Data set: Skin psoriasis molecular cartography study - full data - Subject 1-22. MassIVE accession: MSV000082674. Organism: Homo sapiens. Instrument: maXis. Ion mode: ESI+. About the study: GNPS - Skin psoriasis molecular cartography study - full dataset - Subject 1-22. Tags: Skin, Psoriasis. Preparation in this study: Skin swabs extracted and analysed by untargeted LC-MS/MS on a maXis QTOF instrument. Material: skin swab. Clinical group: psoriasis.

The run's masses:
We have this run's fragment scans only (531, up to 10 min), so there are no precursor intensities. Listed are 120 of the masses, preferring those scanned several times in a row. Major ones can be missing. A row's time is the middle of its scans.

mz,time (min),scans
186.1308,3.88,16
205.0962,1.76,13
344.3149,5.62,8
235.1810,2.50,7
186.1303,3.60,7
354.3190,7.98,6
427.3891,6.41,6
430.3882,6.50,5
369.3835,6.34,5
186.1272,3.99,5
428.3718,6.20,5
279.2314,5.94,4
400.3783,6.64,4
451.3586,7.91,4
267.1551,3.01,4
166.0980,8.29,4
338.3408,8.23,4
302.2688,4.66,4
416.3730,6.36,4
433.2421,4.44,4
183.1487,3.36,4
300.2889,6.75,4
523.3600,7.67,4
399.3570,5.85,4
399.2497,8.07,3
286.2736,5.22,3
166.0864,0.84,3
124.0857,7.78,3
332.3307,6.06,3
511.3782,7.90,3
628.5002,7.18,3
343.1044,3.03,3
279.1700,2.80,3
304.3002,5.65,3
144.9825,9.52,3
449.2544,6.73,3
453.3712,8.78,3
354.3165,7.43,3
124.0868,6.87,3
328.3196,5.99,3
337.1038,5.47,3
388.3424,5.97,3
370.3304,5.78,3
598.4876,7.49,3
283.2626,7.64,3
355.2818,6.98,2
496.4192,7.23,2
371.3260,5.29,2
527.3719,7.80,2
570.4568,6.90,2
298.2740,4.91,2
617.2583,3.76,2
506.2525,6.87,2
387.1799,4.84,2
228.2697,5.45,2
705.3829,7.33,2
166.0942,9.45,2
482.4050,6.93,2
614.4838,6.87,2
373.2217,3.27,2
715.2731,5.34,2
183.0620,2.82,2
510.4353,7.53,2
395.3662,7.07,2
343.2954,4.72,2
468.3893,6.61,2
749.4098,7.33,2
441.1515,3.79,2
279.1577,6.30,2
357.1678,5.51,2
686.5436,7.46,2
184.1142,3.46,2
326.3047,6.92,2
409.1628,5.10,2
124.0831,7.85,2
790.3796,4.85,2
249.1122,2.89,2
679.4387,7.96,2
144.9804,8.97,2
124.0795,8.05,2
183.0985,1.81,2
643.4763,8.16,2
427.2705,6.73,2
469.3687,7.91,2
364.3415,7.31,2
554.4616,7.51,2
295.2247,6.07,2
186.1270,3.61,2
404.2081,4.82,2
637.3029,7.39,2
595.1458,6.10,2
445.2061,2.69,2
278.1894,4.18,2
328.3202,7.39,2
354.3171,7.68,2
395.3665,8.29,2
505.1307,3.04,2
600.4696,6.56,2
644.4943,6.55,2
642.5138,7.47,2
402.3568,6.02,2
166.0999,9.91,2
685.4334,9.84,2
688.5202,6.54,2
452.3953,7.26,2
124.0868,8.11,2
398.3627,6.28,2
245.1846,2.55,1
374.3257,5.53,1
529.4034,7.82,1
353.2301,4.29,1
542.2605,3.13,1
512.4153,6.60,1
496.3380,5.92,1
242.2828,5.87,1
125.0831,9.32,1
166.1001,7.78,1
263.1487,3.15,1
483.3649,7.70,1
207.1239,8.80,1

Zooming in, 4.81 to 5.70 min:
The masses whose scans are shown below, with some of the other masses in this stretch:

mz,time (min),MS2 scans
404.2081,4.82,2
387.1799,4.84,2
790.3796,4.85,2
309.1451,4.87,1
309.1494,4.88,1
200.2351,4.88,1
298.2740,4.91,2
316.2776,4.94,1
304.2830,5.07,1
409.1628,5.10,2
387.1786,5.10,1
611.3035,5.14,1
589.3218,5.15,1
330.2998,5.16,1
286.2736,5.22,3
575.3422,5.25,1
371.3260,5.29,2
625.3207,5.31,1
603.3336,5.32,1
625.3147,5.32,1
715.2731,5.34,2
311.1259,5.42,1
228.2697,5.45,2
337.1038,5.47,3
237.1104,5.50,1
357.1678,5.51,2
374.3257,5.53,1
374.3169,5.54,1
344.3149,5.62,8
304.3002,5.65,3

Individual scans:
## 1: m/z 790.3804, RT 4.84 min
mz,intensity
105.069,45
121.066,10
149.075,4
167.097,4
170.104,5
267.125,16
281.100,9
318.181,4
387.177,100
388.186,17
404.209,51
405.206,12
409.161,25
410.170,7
Ion formula probably C44H56NO12+. This ion alone may not settle the call. (p = 0.59).
Fragment ions: 409.161 = C31H21O+; 405.206 = C26H29O4+; 388.186 = C22H28O6+•; 387.177 = C22H27O6+; 281.100 = C14H17O6+; 267.125 = C17H17NO2+•; 121.066 = C8H9O+; 105.069 = C8H9+

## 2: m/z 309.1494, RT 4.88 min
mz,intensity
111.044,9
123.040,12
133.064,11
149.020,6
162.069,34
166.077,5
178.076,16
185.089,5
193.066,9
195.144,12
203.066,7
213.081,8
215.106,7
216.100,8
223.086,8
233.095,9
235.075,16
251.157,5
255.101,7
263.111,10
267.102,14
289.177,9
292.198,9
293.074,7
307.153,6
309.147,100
Ion formula probably C20H21O3+.

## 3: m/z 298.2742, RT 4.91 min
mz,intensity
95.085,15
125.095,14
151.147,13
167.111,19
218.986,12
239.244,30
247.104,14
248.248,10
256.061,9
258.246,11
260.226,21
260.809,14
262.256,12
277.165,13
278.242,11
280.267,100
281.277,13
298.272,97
Composition C18H36NO2+; not identified further.

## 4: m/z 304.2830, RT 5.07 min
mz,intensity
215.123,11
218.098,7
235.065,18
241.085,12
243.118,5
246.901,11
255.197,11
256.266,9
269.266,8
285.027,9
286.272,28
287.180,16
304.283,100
Ion formula probably C17H38NO3+. A better scan would help confirm this.

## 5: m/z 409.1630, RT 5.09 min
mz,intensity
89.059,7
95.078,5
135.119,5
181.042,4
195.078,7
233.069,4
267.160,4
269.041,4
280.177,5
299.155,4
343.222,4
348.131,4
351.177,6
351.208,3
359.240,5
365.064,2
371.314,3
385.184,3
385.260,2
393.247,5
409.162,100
Ion formula probably C22H26NaO6+. A better scan would help confirm this.

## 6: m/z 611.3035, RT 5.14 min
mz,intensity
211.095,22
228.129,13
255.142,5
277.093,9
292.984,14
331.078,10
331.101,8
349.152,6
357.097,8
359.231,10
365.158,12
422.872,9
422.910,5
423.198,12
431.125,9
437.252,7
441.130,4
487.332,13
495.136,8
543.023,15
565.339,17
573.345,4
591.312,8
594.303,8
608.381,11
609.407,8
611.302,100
Ion formula probably C29H48NaO12+. A better scan would help confirm this.

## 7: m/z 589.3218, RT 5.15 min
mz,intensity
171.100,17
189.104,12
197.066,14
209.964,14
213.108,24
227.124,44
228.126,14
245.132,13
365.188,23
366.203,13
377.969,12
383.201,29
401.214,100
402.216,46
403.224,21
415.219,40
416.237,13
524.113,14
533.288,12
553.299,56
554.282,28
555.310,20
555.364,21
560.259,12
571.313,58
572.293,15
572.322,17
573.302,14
Composition C29H49O12+; not identified further. A better scan would help confirm this.

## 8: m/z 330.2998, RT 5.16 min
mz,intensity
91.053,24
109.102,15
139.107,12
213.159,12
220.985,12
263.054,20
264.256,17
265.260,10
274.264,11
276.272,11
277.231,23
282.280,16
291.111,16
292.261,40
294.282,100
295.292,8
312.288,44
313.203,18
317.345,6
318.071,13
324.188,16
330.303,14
Composition C19H40NO3+; not identified further.

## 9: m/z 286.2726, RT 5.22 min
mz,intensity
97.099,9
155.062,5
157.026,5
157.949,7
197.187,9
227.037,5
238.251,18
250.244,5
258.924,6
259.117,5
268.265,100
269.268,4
Ion C17H36NO2+, likely [M+H]+ of C17H35NO2; structure open. A better scan would help confirm this. (p = 0.77).
Fragment ions: 268.265 = C17H34NO+ (loss of H2O)

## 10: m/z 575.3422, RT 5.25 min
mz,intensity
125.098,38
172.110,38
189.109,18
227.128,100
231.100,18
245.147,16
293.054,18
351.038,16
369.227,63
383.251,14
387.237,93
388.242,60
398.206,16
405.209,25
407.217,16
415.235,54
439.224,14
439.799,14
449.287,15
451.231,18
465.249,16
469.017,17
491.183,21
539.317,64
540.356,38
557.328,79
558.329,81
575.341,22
Ion formula probably C29H51O11+.
Fragment ions: 575.341 = precursor; 557.328 = C29H49O10+ (loss of H2O); 539.317 = C29H47O9+ (loss of 2 H2O); 449.287 = C26H41O6+; 415.235 = C21H35O8+ (loss of C8H16O3); 405.209 = C19H33O9+ (loss of C10H18O2); 387.237 = C20H35O7+ (loss of C9H16O4); 369.227 = C20H33O6+; 231.100 = C14H15O3+; 227.128 = C12H19O4+

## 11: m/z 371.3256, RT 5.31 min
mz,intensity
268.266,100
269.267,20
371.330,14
Ion formula probably C21H43N2O3+. A better scan would help confirm this.

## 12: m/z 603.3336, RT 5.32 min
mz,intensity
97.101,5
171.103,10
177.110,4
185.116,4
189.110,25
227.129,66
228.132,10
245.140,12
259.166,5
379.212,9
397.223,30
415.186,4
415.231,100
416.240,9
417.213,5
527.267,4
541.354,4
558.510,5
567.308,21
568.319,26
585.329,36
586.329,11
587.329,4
Ion formula probably C30H51O12+.
Fragment ions: 585.329 = C30H49O11+ (loss of H2O); 568.319 = C30H48O10+•; 417.213 = C20H33O9+ (loss of C10H18O3); 415.231 = C21H35O8+ (loss of C9H16O4); 397.223 = C21H33O7+; 379.212 = C21H31O6+; 227.129 = C12H19O4+; 185.116 = C10H17O3+; 97.101 = C7H13+

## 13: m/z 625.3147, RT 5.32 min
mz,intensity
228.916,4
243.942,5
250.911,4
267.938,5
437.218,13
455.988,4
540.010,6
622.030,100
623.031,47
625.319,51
Ion formula probably C30H50NaO12+. A better scan would help confirm this. Some main peaks are unassigned, so the spectrum may be mixed.

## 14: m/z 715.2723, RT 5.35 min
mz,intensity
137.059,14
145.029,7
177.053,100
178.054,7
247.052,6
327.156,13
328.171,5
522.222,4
[M+H]+ of C40H42O12; best candidate, uncertain: COc1cc(C=CC(=O)OCC(Cc2ccc(O)c(OC)c2)C(COC(=O)C=Cc2ccc(O)c(OC)c2)Cc2ccc(O)c(OC)c2)ccc1O. (p = 0.70). Class: Dibenzylbutane lignans.
Structure candidates for C40H42O12 [M+H]+, most likely first: COc1cc(C=CC(=O)OCC(Cc2ccc(O)c(OC)c2)C(COC(=O)C=Cc2ccc(O)c(OC)c2)Cc2ccc(O)c(OC)c2)ccc1O (0.70); COc1ccc(C=CC(=O)OCC(Cc2ccc(O)c(OC)c2)C(COC(=O)C=Cc2ccc(O)c(OC)c2)Cc2ccc(O)c(OC)c2)cc1O (0.04); not listed (0.26)
Fragment ions: 177.053 = C10H9O3+; 145.029 = C9H5O2+; 137.059 = C8H9O2+

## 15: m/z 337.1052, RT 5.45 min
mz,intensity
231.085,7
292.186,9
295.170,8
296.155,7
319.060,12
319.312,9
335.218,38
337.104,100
Ion formula probably C18H18NaO5+. This ion alone may not settle the call.

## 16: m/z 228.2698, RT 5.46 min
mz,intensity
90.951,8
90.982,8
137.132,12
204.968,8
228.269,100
Ion formula probably C15H34N+. A better scan would help confirm this.

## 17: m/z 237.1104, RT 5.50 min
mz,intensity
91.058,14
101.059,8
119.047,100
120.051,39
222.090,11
Ion formula probably C13H17O4+. A better scan would help confirm this. Some main peaks are unassigned, so the spectrum may be mixed.

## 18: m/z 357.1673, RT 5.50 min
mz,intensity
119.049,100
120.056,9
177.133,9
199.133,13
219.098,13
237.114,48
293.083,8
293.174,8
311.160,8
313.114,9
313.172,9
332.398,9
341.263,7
Ion formula probably C21H25O5+. A better scan would help confirm this. (p = 0.78).
Fragment ions: 199.133 = C11H19O3+ (loss of C10H6O2); 119.049 = C8H7O+

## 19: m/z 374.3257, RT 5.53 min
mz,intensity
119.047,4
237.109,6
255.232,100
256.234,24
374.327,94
[M]+ of C21H44NO4; a weak lead is bis(2-hydroxyethyl)-methyl-(2-tetradecanoyloxyethyl)azanium, CCCCCCCCCCCCCC(=O)OCC[N+](C)(CCO)CCO or something close to it. (p = 0.57).
Fragment ions: 374.327 = precursor; 255.232 = C16H31O2+ (loss of C5H13NO2)

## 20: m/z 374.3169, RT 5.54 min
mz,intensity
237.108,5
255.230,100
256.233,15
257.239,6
Formula candidates: C23H40N3O+ 0.08.

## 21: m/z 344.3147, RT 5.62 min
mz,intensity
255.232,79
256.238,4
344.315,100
Ion formula probably C20H42NO3+. (p = 0.74).
Fragment ions: 344.315 = precursor; 255.232 = C16H31O2+ (loss of C4H11NO)

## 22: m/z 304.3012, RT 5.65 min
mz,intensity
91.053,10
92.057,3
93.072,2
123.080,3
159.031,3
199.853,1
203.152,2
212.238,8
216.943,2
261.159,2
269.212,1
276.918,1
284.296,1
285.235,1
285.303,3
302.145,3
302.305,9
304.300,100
Composition C21H38N+; not identified further. A better scan would help confirm this.

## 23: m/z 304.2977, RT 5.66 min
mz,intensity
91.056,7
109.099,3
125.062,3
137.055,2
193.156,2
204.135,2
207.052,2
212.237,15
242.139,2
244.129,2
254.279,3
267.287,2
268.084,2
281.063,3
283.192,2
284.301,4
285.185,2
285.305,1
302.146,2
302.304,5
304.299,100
Composition C21H38N+; not identified further. A better scan would help confirm this.

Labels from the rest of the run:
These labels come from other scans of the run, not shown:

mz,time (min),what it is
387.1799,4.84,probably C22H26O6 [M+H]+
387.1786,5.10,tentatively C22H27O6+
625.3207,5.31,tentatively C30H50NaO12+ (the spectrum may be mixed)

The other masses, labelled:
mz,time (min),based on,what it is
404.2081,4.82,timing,probably [M+NH4]+ of the molecule that gives 387.1799 (C22H26O6)
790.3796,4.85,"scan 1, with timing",probably [2M+NH4]+ of the molecule that gives 387.1799 (C22H26O6)
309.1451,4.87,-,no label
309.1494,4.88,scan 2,tentatively C20H21O3+
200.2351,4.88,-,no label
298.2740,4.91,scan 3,probably C18H36NO2+
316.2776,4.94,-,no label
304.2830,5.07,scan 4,tentatively C17H38NO3+
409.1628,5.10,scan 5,tentatively C22H26NaO6+
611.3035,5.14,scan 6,tentatively C29H48NaO12+
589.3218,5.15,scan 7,probably C29H49O12+
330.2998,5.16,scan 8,probably C19H40NO3+
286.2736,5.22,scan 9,probably C17H35NO2 [M+H]+
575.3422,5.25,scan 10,tentatively C29H51O11+
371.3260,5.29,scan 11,tentatively C21H43N2O3+
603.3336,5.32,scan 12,tentatively C30H51O12+
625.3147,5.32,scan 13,tentatively C30H50NaO12+ (the spectrum may be mixed)
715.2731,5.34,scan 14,"tentatively COc1cc(C=CC(=O)OCC(Cc2ccc(O)c(OC)c2)C(COC(=O)C=Cc2ccc(O)c(OC)c2)Cc2ccc(O)c(OC)c2)ccc1O, C40H42O12 [M+H]+"
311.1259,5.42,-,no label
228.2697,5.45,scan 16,tentatively C15H34N+
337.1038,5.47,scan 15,tentatively C18H18NaO5+
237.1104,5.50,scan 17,tentatively C13H17O4+ (the spectrum may be mixed)
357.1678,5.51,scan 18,tentatively C21H25O5+
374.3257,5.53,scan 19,"tentatively bis(2-hydroxyethyl)-methyl-(2-tetradecanoyloxyethyl)azanium or an isomer, C21H44NO4 [M]+, usually a lab contaminant"
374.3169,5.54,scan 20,no label
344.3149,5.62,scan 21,tentatively C20H42NO3+
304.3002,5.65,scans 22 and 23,probably C21H38N+

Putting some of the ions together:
- At 4.84 min, 3 masses probably come from one molecule, C22H26O6: 387.1799 [M+H]+, 404.2081 [M+NH4]+ and 790.3796 [2M+NH4]+.